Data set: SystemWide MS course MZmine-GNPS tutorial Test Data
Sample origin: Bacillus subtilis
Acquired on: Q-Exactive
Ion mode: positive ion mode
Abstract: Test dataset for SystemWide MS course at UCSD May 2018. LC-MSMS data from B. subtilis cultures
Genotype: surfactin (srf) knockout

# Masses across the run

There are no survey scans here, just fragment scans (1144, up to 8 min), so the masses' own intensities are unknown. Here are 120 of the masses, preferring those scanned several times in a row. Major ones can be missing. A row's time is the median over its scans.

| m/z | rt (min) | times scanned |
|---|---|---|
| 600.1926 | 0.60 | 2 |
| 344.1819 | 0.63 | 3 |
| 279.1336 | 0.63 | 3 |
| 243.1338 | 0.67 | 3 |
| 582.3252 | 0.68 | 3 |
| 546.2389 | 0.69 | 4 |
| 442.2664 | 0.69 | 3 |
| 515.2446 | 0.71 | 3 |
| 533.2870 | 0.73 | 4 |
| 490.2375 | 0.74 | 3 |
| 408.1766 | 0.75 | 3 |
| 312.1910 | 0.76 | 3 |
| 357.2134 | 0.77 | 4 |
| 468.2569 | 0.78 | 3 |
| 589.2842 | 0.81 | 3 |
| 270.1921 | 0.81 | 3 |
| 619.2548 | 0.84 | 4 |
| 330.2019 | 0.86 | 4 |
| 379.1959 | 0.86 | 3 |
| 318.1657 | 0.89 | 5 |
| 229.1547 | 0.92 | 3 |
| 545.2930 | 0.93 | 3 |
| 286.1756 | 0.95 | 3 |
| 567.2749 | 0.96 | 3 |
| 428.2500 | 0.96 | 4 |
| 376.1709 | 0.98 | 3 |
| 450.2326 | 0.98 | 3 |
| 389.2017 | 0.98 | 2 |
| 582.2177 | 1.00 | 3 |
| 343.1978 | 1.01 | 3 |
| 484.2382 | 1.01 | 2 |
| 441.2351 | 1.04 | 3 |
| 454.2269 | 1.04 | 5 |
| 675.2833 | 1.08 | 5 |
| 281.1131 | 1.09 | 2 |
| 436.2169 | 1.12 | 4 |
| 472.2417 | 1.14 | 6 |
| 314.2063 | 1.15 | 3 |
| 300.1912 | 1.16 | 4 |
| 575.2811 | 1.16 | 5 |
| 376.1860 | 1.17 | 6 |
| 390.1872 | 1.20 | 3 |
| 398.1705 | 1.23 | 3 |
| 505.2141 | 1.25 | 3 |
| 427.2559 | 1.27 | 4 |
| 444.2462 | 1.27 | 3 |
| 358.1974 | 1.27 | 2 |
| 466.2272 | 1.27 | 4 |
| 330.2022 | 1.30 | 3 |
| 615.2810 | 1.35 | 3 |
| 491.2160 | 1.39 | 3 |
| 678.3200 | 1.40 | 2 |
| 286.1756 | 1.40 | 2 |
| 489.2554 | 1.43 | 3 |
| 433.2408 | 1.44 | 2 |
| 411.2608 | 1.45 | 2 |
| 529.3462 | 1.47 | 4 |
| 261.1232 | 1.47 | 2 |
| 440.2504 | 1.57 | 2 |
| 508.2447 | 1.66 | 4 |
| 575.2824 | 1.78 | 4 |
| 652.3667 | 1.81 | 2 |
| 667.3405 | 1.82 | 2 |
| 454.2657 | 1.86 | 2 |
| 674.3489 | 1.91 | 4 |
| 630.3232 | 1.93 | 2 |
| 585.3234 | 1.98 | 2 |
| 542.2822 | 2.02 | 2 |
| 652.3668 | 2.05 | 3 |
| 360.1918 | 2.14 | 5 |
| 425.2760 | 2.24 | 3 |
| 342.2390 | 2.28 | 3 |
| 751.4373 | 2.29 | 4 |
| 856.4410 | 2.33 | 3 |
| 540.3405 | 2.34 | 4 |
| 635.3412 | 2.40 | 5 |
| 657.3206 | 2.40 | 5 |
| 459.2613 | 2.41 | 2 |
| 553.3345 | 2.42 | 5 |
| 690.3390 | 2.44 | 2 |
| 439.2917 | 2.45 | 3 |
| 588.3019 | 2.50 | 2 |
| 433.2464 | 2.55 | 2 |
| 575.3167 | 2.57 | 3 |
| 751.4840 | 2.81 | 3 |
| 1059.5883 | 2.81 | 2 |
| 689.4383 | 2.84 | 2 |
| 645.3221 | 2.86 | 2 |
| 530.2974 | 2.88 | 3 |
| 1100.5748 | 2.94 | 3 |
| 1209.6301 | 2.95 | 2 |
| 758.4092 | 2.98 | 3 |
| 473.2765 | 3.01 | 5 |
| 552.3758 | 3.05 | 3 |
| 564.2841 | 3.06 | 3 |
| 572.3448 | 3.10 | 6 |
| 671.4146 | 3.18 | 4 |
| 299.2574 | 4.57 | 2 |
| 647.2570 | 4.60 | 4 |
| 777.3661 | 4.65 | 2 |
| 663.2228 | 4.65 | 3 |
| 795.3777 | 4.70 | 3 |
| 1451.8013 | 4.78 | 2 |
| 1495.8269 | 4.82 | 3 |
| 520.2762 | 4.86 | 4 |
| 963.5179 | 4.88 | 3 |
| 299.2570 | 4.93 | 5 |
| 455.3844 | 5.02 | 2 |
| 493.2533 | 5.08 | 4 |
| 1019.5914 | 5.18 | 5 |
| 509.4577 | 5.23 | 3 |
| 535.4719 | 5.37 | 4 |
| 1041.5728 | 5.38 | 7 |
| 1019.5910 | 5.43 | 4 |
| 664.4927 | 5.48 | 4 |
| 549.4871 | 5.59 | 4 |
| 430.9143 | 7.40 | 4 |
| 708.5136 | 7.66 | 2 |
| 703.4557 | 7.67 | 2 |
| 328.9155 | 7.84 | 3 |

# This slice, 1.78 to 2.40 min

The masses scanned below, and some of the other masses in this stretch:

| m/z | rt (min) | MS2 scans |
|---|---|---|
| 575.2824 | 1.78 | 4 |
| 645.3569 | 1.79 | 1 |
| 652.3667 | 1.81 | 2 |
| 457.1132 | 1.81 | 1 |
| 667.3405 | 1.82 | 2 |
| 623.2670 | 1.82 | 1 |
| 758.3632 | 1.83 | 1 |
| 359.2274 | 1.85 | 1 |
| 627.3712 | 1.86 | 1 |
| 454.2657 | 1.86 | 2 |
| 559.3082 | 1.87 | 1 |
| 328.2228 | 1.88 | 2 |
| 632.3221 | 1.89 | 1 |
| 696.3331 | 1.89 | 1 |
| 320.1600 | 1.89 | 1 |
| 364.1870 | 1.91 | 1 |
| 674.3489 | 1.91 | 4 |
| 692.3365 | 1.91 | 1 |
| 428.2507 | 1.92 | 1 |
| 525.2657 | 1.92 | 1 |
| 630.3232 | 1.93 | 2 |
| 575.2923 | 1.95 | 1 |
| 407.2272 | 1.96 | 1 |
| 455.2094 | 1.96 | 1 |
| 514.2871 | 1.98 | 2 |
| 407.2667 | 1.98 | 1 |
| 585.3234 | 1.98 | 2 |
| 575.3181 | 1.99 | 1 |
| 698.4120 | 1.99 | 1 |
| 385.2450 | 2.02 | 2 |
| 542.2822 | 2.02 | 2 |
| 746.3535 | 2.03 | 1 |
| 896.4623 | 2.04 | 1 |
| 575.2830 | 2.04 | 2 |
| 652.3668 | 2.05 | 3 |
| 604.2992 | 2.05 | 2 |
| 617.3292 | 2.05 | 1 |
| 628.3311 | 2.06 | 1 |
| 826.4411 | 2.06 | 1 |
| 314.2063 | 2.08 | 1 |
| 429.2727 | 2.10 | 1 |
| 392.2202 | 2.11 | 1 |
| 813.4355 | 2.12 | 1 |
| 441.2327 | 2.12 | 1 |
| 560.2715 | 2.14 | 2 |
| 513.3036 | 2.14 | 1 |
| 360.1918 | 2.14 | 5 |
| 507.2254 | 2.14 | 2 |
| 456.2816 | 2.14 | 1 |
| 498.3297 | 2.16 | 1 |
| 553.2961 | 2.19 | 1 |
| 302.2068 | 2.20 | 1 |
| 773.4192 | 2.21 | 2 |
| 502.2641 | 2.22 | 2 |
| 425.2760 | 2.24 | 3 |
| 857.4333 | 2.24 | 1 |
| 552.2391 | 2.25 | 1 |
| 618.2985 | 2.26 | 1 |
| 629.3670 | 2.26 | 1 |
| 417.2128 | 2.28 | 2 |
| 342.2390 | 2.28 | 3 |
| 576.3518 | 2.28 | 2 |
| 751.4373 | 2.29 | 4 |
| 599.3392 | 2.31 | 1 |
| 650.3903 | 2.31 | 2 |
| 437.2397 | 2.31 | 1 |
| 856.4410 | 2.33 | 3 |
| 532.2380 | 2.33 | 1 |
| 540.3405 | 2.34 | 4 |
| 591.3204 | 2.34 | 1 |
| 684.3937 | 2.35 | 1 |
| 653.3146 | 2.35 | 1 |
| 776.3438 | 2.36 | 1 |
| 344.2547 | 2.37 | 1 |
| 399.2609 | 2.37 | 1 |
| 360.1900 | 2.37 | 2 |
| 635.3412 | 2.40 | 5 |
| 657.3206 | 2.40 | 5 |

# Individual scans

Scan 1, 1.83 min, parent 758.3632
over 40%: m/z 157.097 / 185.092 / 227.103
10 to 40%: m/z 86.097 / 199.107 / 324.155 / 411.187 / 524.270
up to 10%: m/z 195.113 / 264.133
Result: By mass alone: 157.097 C7H13N2O2+, 86.097 C5H12N+. No formula scored well. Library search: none.

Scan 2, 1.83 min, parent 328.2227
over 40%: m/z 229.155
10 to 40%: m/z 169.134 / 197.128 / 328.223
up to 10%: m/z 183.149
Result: Ion C16H30N3O4+, likely [M+H]+ of C16H29N3O4; structure open. Estimated probability 0.99.
Assigned peaks:
- m/z 328.223 precursor
- m/z 229.155 C11H21N2O3+ loss of C5H9NO
- m/z 197.128 C10H17N2O2+
- m/z 169.134 C9H17N2O+
Candidates for C16H29N3O4 [M+H]+, with the chance of each:
- 0.50 Diprotin B, CC(C)CC(NC(=O)C1CCCN1C(=O)C(N)C(C)C)C(=O)O
- 0.31 CCC(C)C(NC(=O)C1CCCN1C(=O)C(N)C(C)C)C(=O)O
- 0.19 none of these

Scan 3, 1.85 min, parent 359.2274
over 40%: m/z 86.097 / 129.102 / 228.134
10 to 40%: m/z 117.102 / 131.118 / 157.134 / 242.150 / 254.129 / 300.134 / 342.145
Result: Ion C16H31N4O5+, likely [M+H]+ of C16H30N4O5; structure open. Estimated probability 0.89.
Assigned peaks:
- m/z 242.150 C11H20N3O3+
- m/z 228.134 C10H18N3O3+
- m/z 157.134 C8H17N2O+
- m/z 131.118 C6H15N2O+
- m/z 129.102 C6H13N2O+
- m/z 117.102 C5H13N2O+
- m/z 86.097 C5H12N+

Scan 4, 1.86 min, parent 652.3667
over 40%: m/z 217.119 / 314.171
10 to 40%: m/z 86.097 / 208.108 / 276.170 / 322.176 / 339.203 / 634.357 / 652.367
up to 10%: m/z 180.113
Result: Ion C30H50N7O9+, likely [M+H]+ of C30H49N7O9; structure open. Estimated probability 0.98. Likely class: Polypeptides.
Assigned peaks:
- m/z 652.367 precursor
- m/z 634.357 C30H48N7O8+ loss of H2O
- m/z 322.176 C16H24N3O4+
- m/z 314.171 C14H24N3O5+
- m/z 276.170 C15H22N3O2+
- m/z 217.119 C9H17N2O4+
- m/z 208.108 C10H14N3O2+
- m/z 180.113 C9H14N3O+
- m/z 86.097 C5H12N+
Candidates for C30H49N7O9 [M+H]+, with the chance of each:
- 0.16 CC(C)CC(NC(=O)C1CCCN1C(=O)C(N)CCC(N)=O)C(=O)N1CCCC1C(=O)N1CCCC1C(=O)NC(C(=O)O)C(C)O (in silico)
- 0.84 none of these

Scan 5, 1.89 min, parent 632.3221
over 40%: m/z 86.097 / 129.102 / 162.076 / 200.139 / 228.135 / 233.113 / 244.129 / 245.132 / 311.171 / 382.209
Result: By mass alone: 162.076 C6H12NO4+, 129.102 C6H13N2O+, 86.097 C5H12N+. No formula scored well. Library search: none.

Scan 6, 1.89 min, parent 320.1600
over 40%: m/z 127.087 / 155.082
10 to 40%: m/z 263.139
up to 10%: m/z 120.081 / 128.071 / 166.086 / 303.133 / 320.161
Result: Likely Gly-Pro-Phe, NCC(=O)N1CCCC1C(=O)NC(Cc1ccccc1)C(=O)O or a close isomer (C16H21N3O4, [M+H]+). Estimated probability 0.74.
Assigned peaks:
- m/z 320.161 precursor
- m/z 263.139 C14H19N2O3+ loss of C2H3NO
- m/z 155.082 C7H11N2O2+
- m/z 127.087 C6H11N2O+
- m/z 120.081 C8H10N+

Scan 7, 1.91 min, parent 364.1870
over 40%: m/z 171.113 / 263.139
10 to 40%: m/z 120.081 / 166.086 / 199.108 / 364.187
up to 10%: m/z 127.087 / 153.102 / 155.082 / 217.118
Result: Likely Thr-Pro-Phe, CC(O)C(N)C(=O)N1CCCC1C(=O)NC(Cc1ccccc1)C(=O)O or a close isomer (C18H25N3O5, [M+H]+). Estimated probability 0.76. Likely class: Polypeptides.
Assigned peaks:
- m/z 364.187 precursor
- m/z 263.139 C14H19N2O3+
- m/z 217.118 C9H17N2O4+
- m/z 199.108 C9H15N2O3+
- m/z 171.113 C8H15N2O2+
- m/z 166.086 C9H12NO2+
- m/z 155.082 C7H11N2O2+
- m/z 153.102 C8H13N2O+
- m/z 127.087 C6H11N2O+
- m/z 120.081 C8H10N+

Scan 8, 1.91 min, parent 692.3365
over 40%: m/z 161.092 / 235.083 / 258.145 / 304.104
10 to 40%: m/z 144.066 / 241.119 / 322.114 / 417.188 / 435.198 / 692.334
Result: By mass alone: 161.092 C6H13N2O3+, 144.066 C6H10NO3+. No formula scored well. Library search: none.

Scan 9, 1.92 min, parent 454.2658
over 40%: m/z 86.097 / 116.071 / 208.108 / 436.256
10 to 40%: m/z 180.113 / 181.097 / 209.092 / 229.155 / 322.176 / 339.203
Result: Ion C21H36N5O6+, likely [M+H]+ of C21H35N5O6; structure open. Estimated probability 0.97.
Assigned peaks:
- m/z 436.256 C21H34N5O5+ loss of H2O
- m/z 339.203 C16H27N4O4+
- m/z 322.176 C16H24N3O4+
- m/z 229.155 C11H21N2O3+
- m/z 209.092 C10H13N2O3+
- m/z 208.108 C10H14N3O2+
- m/z 181.097 C9H13N2O2+
- m/z 180.113 C9H14N3O+
- m/z 116.071 C5H10NO2+
- m/z 86.097 C5H12N+
Candidates for C21H35N5O6 [M+H]+, with the chance of each:
- 0.09 CC(C)CC(NC(=O)C1CCCN1C(=O)C(N)CCC(N)=O)C(=O)N1CCCC1C(=O)O (in silico)
- 0.05 CCC(C)C(NC(=O)C1CCCN1C(=O)C(N)CCC(N)=O)C(=O)N1CCCC1C(=O)O (in silico)
- 0.86 none of these

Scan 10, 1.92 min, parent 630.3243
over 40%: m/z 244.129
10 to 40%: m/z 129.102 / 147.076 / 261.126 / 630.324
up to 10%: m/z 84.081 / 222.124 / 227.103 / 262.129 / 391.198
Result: Ion C30H44N7O8+, likely [M+H]+ of C30H43N7O8; structure open. Estimated probability 0.96.
Assigned peaks:
- m/z 630.324 precursor
- m/z 391.198 C19H27N4O5+
- m/z 244.129 C10H18N3O4+
- m/z 227.103 C10H15N2O4+
- m/z 222.124 C11H16N3O2+
- m/z 147.076 C5H11N2O3+
- m/z 129.102 C6H13N2O+
- m/z 84.081 C5H10N+
Candidates for C30H43N7O8 [M+H]+, with the chance of each:
- 0.23 NCCCCC(NC(=O)C1CCC(=O)N1)C(=O)NC(Cc1ccccc1)C(=O)N1CCCC1C(=O)NC(CCC(N)=O)C(=O)O (in silico)
- 0.77 none of these

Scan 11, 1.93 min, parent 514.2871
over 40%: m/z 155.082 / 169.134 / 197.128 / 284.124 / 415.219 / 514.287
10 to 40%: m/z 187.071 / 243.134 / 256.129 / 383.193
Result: Ion C23H40N5O8+, likely [M+H]+ of C23H39N5O8; structure open. Estimated probability 0.95.
Assigned peaks:
- m/z 514.287 precursor
- m/z 415.219 C18H31N4O7+ loss of C5H9NO
- m/z 383.193 C17H27N4O6+
- m/z 284.124 C12H18N3O5+
- m/z 256.129 C11H18N3O4+
- m/z 243.134 C11H19N2O4+
- m/z 197.128 C10H17N2O2+
- m/z 187.071 C7H11N2O4+
- m/z 169.134 C9H17N2O+
- m/z 155.082 C7H11N2O2+

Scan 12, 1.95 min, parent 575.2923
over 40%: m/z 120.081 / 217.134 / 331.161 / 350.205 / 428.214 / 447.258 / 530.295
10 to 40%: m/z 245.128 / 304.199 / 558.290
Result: By mass alone: 120.081 C8H10N+. No formula scored well. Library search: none.

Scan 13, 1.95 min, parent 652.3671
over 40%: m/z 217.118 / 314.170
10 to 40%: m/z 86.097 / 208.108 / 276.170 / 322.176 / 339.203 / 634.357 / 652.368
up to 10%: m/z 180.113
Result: Ion C30H50N7O9+, likely [M+H]+ of C30H49N7O9; structure open. Estimated probability 0.98. Likely class: Polypeptides.
Assigned peaks:
- m/z 652.368 precursor
- m/z 634.357 C30H48N7O8+ loss of H2O
- m/z 322.176 C16H24N3O4+
- m/z 314.170 C14H24N3O5+
- m/z 276.170 C15H22N3O2+
- m/z 217.118 C9H17N2O4+
- m/z 208.108 C10H14N3O2+
- m/z 180.113 C9H14N3O+
- m/z 86.097 C5H12N+
Candidates for C30H49N7O9 [M+H]+, with the chance of each:
- 0.16 CC(C)CC(NC(=O)C1CCCN1C(=O)C(N)CCC(N)=O)C(=O)N1CCCC1C(=O)N1CCCC1C(=O)NC(C(=O)O)C(C)O (in silico)
- 0.84 none of these

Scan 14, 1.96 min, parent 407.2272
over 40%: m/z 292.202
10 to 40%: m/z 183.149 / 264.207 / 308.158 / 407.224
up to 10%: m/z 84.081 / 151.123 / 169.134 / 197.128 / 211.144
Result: Tentative composition C18H32N4NaO5+. This scan alone may not settle the call. Estimated probability 0.62.
Assigned peaks:
- m/z 407.224 precursor
- m/z 308.158 C13H23N3NaO4+ loss of C5H9NO
- m/z 292.202 C16H26N3O2+
- m/z 264.207 C15H26N3O+
- m/z 211.144 C11H19N2O2+
- m/z 197.128 C10H17N2O2+
- m/z 183.149 C10H19N2O+
- m/z 169.134 C9H17N2O+
- m/z 151.123 C9H15N2+
- m/z 84.081 C5H10N+
Candidates for C18H32N4O5 [M+Na]+, with the chance of each:
- 0.07 CCC(C)C(N)C(=O)NCC(=O)N1CCCC1C(=O)NC(C(=O)O)C(C)C (in silico)
- 0.06 CC(C)CC(N)C(=O)NCC(=O)N1CCCC1C(=O)NC(C(=O)O)C(C)C (in silico)
- 0.87 none of these

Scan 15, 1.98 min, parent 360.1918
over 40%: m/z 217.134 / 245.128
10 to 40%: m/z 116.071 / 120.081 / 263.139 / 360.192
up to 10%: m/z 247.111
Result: The ion is C19H26N3O4+. Estimated probability 0.99. Likely class: Polypeptides.
Assigned peaks:
- m/z 360.192 precursor
- m/z 263.139 C14H19N2O3+ loss of C5H7NO
- m/z 247.111 C18H15O+
- m/z 245.128 C14H17N2O2+
- m/z 217.134 C13H17N2O+
- m/z 120.081 C8H10N+
- m/z 116.071 C5H10NO2+

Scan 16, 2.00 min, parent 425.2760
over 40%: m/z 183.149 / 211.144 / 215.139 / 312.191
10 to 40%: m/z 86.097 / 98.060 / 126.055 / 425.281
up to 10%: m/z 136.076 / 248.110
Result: Ion C21H37N4O5+, likely [M+H]+ of C21H36N4O5; structure open. Estimated probability 1.00.
Assigned peaks:
- m/z 425.281 precursor
- m/z 312.191 C15H26N3O4+
- m/z 215.139 C10H19N2O3+
- m/z 211.144 C11H19N2O2+
- m/z 183.149 C10H19N2O+
- m/z 136.076 C8H10NO+
- m/z 126.055 C6H8NO2+
- m/z 98.060 C5H8NO+
- m/z 86.097 C5H12N+
Candidates for C21H36N4O5 [M+H]+, with the chance of each:
- 0.12 CCC(C)C(N)C(=O)N1CCCC1C(=O)N1CCCC1C(=O)NC(C(=O)O)C(C)C (in silico)
- 0.08 CC(C)CC(N)C(=O)N1CCCC1C(=O)N1CCCC1C(=O)NC(C(=O)O)C(C)C (in silico)
- 0.80 none of these

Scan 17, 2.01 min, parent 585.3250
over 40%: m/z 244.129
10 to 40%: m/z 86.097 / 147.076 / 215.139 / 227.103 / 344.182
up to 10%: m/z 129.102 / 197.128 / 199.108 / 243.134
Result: Ion C26H45N6O9+, likely [M+H]+ of C26H44N6O9; structure open. Estimated probability 0.99.
Assigned peaks:
- m/z 344.182 C15H26N3O6+
- m/z 244.129 C10H18N3O4+
- m/z 243.134 C11H19N2O4+
- m/z 227.103 C10H15N2O4+
- m/z 215.139 C10H19N2O3+
- m/z 199.108 C9H15N2O3+
- m/z 197.128 C10H17N2O2+
- m/z 147.076 C5H11N2O3+
- m/z 129.102 C6H13N2O+
- m/z 86.097 C5H12N+

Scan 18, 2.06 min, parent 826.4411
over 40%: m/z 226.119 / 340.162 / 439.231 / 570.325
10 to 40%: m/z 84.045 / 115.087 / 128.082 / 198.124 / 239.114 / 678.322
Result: By mass alone: 128.082 C5H10N3O+, 115.087 C5H11N2O+, 84.045 C4H6NO+. No formula scored well. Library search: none.

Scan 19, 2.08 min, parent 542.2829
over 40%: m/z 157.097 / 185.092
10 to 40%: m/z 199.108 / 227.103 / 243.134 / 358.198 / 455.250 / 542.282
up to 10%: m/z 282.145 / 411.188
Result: Ion C24H40N5O9+, likely [M+H]+ of C24H39N5O9; structure open. Estimated probability 1.00.
Assigned peaks:
- m/z 542.282 precursor
- m/z 455.250 C21H35N4O7+ loss of C3H5NO2
- m/z 411.188 C18H27N4O7+
- m/z 358.198 C16H28N3O6+
- m/z 282.145 C13H20N3O4+
- m/z 243.134 C11H19N2O4+
- m/z 227.103 C10H15N2O4+
- m/z 199.108 C9H15N2O3+
- m/z 185.092 C8H13N2O3+
- m/z 157.097 C7H13N2O2+
Candidates for C24H39N5O9 [M+H]+, with the chance of each:
- 0.12 CC(C)CC(NC(=O)C(CCC(=O)O)NC(=O)C1CCCN1C(=O)C1CCCN1C(=O)C(N)CO)C(=O)O (in silico)
- 0.08 CCC(C)C(NC(=O)C(CCC(=O)O)NC(=O)C1CCCN1C(=O)C1CCCN1C(=O)C(N)CO)C(=O)O (in silico)
- 0.80 none of these

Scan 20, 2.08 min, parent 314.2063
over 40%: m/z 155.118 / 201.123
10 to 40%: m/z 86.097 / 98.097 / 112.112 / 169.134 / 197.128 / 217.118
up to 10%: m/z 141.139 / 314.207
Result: The ion is C15H28N3O4+. Estimated probability 0.99. Likely class: Carboxylic acids and derivatives.
Assigned peaks:
- m/z 314.207 precursor
- m/z 217.118 C9H17N2O4+ loss of C6H11N
- m/z 201.123 C9H17N2O3+
- m/z 197.128 C10H17N2O2+
- m/z 169.134 C9H17N2O+
- m/z 155.118 C8H15N2O+
- m/z 141.139 C8H17N2+
- m/z 112.112 C7H14N+
- m/z 98.097 C6H12N+
- m/z 86.097 C5H12N+

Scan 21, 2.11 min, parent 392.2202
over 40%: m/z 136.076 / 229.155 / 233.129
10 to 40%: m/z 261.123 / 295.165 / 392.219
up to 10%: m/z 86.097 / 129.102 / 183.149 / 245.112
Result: By mass alone: 136.076 C8H10NO+, 86.097 C5H12N+. No formula scored well. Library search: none.

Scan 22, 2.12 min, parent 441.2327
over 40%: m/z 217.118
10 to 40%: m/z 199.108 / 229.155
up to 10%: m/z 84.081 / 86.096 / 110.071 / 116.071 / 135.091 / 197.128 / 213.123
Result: By mass alone: 86.096 C5H12N+. Tentative formulas, best first: C20H33N4O7+, score 0.12. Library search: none.

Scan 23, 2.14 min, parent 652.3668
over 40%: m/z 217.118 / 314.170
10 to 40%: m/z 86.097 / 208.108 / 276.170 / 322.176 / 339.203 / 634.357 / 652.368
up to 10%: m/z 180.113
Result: Ion C30H50N7O9+, likely [M+H]+ of C30H49N7O9; structure open. Estimated probability 0.98. Likely class: Polypeptides.
Assigned peaks:
- m/z 652.368 precursor
- m/z 634.357 C30H48N7O8+ loss of H2O
- m/z 322.176 C16H24N3O4+
- m/z 314.170 C14H24N3O5+
- m/z 276.170 C15H22N3O2+
- m/z 217.118 C9H17N2O4+
- m/z 208.108 C10H14N3O2+
- m/z 180.113 C9H14N3O+
- m/z 86.097 C5H12N+
Candidates for C30H49N7O9 [M+H]+, with the chance of each:
- 0.16 CC(C)CC(NC(=O)C1CCCN1C(=O)C(N)CCC(N)=O)C(=O)N1CCCC1C(=O)N1CCCC1C(=O)NC(C(=O)O)C(C)O (in silico)
- 0.84 none of these

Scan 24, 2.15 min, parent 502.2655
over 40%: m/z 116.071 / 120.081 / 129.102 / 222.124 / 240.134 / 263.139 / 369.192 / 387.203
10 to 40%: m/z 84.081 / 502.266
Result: Ion C25H36N5O6+, likely [M+H]+ of C25H35N5O6; structure open. Estimated probability 0.95.
Assigned peaks:
- m/z 502.266 precursor
- m/z 387.203 C20H27N4O4+
- m/z 369.192 C20H25N4O3+
- m/z 263.139 C14H19N2O3+
- m/z 240.134 C11H18N3O3+
- m/z 222.124 C11H16N3O2+
- m/z 129.102 C6H13N2O+
- m/z 120.081 C8H10N+
- m/z 116.071 C5H10NO2+
- m/z 84.081 C5H10N+
Candidates for C25H35N5O6 [M+H]+, with the chance of each:
- 0.20 NCCCCC(NC(=O)C1CCC(=O)N1)C(=O)NC(Cc1ccccc1)C(=O)N1CCCC1C(=O)O (in silico)
- 0.80 none of these

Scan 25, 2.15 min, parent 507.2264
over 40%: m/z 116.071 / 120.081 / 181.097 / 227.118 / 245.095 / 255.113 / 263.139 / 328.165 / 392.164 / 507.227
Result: Ion C24H35N4O6S+, likely [M+H]+ of C24H34N4O6S; structure open. Estimated probability 0.97.
Assigned peaks:
- m/z 507.227 precursor
- m/z 392.164 C19H26N3O4S+
- m/z 328.165 C18H22N3O3+
- m/z 263.139 C14H19N2O3+
- m/z 181.097 C9H13N2O2+
- m/z 120.081 C8H10N+
- m/z 116.071 C5H10NO2+
Candidates for C24H34N4O6S [M+H]+, with the chance of each:
- 0.11 CS(=O)CCC(N)C(=O)N1CCCC1C(=O)NC(Cc1ccccc1)C(=O)N1CCCC1C(=O)O (in silico)
- 0.89 none of these

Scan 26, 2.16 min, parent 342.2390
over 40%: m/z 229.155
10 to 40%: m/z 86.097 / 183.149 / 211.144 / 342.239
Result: Neutral formula C17H31N3O4 ([M+H]+); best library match diprotin A, SMILES C(NC(=O)C1CCCN1C(=O)C(N)C(C)CC)(C(=O)O)C(C)CC. Regioisomers cannot be ruled out by MS2.
Assigned peaks:
- m/z 342.239 precursor
- m/z 229.155 C11H21N2O3+
- m/z 211.144 C11H19N2O2+
- m/z 183.149 C10H19N2O+
- m/z 86.097 C5H12N+

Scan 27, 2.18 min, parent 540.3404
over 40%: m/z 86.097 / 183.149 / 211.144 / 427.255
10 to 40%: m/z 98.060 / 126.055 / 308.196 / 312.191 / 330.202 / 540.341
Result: Ion C26H46N5O7+, likely [M+H]+ of C26H45N5O7; structure open. Estimated probability 1.00. Likely class: Polypeptides.
Assigned peaks:
- m/z 540.341 precursor
- m/z 427.255 C20H35N4O6+
- m/z 330.202 C15H28N3O5+
- m/z 312.191 C15H26N3O4+
- m/z 308.196 C16H26N3O3+
- m/z 211.144 C11H19N2O2+
- m/z 183.149 C10H19N2O+
- m/z 126.055 C6H8NO2+
- m/z 98.060 C5H8NO+
- m/z 86.097 C5H12N+
Candidates for C26H45N5O7 [M+H]+, with the chance of each:
- 0.46 CCC(C)C(N)C(=O)N1CCCC1C(=O)N1CCCC1C(=O)NC(CC(C)C)C(=O)NC(C(=O)O)C(C)O
- 0.04 CCC(C)C(N)C(=O)N1CCCC1C(=O)N1CCCC1C(=O)NC(C(=O)NC(C(=O)O)C(C)O)C(C)CC (in silico)
- 0.03 CC(C)CC(N)C(=O)N1CCCC1C(=O)N1CCCC1C(=O)NC(CC(C)C)C(=O)NC(C(=O)O)C(C)O (in silico)
- 0.47 none of these

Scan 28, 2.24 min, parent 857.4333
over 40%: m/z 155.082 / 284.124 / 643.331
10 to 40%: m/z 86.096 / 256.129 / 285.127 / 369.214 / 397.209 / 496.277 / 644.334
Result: By mass alone: 155.082 C7H11N2O2+, 86.096 C5H12N+. No formula scored well. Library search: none.

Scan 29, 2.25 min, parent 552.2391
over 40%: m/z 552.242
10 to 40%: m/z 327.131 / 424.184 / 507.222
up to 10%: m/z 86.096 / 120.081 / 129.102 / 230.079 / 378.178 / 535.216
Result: By mass alone: 129.102 C6H13N2O+, 120.081 C8H10N+, 86.096 C5H12N+. No formula scored well. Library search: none.

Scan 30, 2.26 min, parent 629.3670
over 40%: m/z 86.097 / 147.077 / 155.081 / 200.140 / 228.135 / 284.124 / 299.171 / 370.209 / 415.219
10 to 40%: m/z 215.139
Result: By mass alone: 155.081 C7H11N2O2+, 147.077 C5H11N2O3+, 86.097 C5H12N+. No formula scored well. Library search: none.

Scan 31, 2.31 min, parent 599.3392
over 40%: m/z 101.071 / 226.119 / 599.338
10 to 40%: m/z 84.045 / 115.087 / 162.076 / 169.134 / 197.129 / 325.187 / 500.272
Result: Ion C27H47N6O9+, likely [M+H]+ of C27H46N6O9; structure open. Estimated probability 0.79.
Assigned peaks:
- m/z 599.338 precursor
- m/z 500.272 C22H38N5O8+ loss of C5H9NO
- m/z 226.119 C10H16N3O3+
- m/z 197.129 C10H17N2O2+
- m/z 169.134 C9H17N2O+
- m/z 162.076 C6H12NO4+
- m/z 115.087 C5H11N2O+
- m/z 101.071 C4H9N2O+
- m/z 84.045 C4H6NO+

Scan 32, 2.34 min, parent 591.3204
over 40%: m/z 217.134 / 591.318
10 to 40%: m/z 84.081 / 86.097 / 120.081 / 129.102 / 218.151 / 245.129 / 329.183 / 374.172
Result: By mass alone: 129.102 C6H13N2O+, 120.081 C8H10N+, 86.097 C5H12N+, 84.081 C5H10N+. Tentative formulas, best first: C30H47N4O6S+, score 0.10. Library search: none.

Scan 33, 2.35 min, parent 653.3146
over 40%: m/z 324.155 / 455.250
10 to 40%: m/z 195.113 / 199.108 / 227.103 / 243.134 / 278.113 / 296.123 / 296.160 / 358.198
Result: Ion C29H45N6O11+, likely [M+H]+ of C29H44N6O11; structure open. Estimated probability 0.82.
Assigned peaks:
- m/z 358.198 C16H28N3O6+
- m/z 324.155 C15H22N3O5+
- m/z 296.160 C14H22N3O4+
- m/z 296.123 C13H18N3O5+
- m/z 278.113 C13H16N3O4+
- m/z 243.134 C11H19N2O4+
- m/z 227.103 C10H15N2O4+
- m/z 199.108 C9H15N2O3+
- m/z 195.113 C10H15N2O2+

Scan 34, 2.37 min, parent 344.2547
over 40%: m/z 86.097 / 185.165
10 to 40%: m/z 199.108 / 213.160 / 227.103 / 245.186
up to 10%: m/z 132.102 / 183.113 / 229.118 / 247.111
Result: Tentatively Val-Leu-Ile, CCC(C)C(NC(=O)C(CC(C)C)NC(=O)C(N)C(C)C)C(=O)O or a related isomer (C17H33N3O4, [M+H]+). Estimated probability 0.51.
Assigned peaks:
- m/z 245.186 C12H25N2O3+ loss of C5H9NO
- m/z 229.118 C10H17N2O4+
- m/z 213.160 C11H21N2O2+
- m/z 199.108 C9H15N2O3+
- m/z 185.165 C10H21N2O+
- m/z 183.113 C9H15N2O2+
- m/z 132.102 C6H14NO2+
- m/z 86.097 C5H12N+

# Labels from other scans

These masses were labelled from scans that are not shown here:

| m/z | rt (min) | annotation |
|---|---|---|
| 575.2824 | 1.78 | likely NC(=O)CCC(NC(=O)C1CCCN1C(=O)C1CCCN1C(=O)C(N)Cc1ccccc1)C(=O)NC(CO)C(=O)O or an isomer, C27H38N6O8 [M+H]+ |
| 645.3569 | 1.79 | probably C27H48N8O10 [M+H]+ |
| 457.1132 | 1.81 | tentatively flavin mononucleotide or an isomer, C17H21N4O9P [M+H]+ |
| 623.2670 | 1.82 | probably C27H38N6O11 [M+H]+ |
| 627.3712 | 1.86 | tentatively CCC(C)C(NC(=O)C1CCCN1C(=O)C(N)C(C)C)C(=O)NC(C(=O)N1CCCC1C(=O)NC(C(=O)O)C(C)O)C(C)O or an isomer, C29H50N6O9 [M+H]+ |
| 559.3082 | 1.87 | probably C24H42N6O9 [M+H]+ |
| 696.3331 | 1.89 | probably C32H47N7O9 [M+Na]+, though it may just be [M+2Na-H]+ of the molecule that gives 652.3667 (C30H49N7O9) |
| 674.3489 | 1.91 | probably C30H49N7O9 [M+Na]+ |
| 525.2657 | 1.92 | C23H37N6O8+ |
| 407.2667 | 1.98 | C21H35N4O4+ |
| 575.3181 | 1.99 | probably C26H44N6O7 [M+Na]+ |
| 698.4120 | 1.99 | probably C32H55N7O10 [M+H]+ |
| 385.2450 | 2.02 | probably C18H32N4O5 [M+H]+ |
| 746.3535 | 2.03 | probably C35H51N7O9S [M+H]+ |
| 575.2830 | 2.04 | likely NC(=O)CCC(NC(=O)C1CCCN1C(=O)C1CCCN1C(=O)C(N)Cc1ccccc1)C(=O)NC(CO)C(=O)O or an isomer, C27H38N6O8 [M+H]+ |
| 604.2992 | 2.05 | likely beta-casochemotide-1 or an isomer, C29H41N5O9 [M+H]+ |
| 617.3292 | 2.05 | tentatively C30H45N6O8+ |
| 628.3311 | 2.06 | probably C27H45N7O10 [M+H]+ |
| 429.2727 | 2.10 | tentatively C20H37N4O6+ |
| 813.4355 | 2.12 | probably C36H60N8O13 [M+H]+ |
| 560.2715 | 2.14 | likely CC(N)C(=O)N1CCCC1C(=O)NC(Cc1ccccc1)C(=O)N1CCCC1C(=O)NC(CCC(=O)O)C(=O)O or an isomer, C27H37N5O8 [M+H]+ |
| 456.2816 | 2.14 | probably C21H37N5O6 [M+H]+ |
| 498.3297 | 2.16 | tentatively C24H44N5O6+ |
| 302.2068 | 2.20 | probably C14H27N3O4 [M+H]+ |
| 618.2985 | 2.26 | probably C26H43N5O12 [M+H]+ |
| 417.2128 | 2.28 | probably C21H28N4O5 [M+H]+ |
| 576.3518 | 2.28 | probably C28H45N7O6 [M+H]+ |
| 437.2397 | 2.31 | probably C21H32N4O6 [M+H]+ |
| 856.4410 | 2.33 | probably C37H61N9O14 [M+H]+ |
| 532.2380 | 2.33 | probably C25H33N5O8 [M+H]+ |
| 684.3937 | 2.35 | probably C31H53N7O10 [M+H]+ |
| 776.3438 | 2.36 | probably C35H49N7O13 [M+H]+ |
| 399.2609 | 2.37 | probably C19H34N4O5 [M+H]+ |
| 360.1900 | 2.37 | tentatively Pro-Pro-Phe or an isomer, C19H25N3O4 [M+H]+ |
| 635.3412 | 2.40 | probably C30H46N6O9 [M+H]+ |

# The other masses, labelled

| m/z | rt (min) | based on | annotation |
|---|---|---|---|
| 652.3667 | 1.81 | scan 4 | probably C30H49N7O9 [M+H]+ |
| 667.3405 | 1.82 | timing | probably [M+Na]+ of the molecule that gives 645.3569 (C27H48N8O10) |
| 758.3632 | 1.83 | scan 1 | not assigned |
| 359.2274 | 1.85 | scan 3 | probably C16H30N4O5 [M+H]+ |
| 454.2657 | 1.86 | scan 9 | probably C21H35N5O6 [M+H]+ |
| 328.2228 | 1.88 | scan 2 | probably C16H29N3O4 [M+H]+ |
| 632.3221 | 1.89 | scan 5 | not assigned |
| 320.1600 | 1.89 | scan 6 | likely Gly-Pro-Phe or an isomer, C16H21N3O4 [M+H]+ |
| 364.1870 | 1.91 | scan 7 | likely Thr-Pro-Phe or an isomer, C18H25N3O5 [M+H]+ |
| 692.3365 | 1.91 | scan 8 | not assigned |
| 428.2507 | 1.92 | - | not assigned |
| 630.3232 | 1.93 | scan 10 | probably C30H43N7O8 [M+H]+ |
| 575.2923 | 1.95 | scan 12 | not assigned |
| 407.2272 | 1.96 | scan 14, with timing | probably [M+Na]+ of the molecule that gives 385.2450 (C18H32N4O5) |
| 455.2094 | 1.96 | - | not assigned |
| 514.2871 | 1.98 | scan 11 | probably C23H39N5O8 [M+H]+ |
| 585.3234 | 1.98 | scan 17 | probably C26H44N6O9 [M+H]+ |
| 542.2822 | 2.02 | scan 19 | probably C24H39N5O9 [M+H]+ |
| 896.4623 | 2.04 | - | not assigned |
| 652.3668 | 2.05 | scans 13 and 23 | probably C30H49N7O9 [M+H]+ |
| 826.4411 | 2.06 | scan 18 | not assigned |
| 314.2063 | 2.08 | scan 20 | C15H28N3O4+ |
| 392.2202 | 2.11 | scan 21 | not assigned |
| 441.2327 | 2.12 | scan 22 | not assigned |
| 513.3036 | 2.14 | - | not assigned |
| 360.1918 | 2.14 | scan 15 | C19H26N3O4+ |
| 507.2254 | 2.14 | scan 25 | probably C24H34N4O6S [M+H]+ |
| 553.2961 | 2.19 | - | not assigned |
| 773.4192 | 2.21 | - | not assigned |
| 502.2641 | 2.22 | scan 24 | probably C25H35N5O6 [M+H]+ |
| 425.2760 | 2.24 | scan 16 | probably C21H36N4O5 [M+H]+ |
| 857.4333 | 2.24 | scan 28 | not assigned |
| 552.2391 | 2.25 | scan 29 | not assigned |
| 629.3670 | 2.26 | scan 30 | not assigned |
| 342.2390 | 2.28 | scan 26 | putatively diprotin A or an isomer, C17H31N3O4 [M+H]+ |
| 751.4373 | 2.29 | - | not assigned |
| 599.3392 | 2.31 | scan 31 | probably C27H46N6O9 [M+H]+ |
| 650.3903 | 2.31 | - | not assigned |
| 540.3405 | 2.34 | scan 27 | probably C26H45N5O7 [M+H]+ |
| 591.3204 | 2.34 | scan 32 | not assigned |
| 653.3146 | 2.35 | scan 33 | probably C29H44N6O11 [M+H]+ |
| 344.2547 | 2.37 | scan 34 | tentatively Val-Leu-Ile or an isomer, C17H33N3O4 [M+H]+ |
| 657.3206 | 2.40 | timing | probably [M+Na]+ of the molecule that gives 635.3412 (C30H46N6O9) |

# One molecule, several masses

- At 1.79 min, 2 masses probably come from one molecule, C27H48N8O10: 645.3569 [M+H]+ and 667.3405 [M+Na]+.
- At 2.02 min, 2 masses probably come from one molecule, C18H32N4O5: 385.2450 [M+H]+ and 407.2272 [M+Na]+.
- At 2.40 min, 2 masses probably come from one molecule, C30H46N6O9: 635.3412 [M+H]+ and 657.3206 [M+Na]+.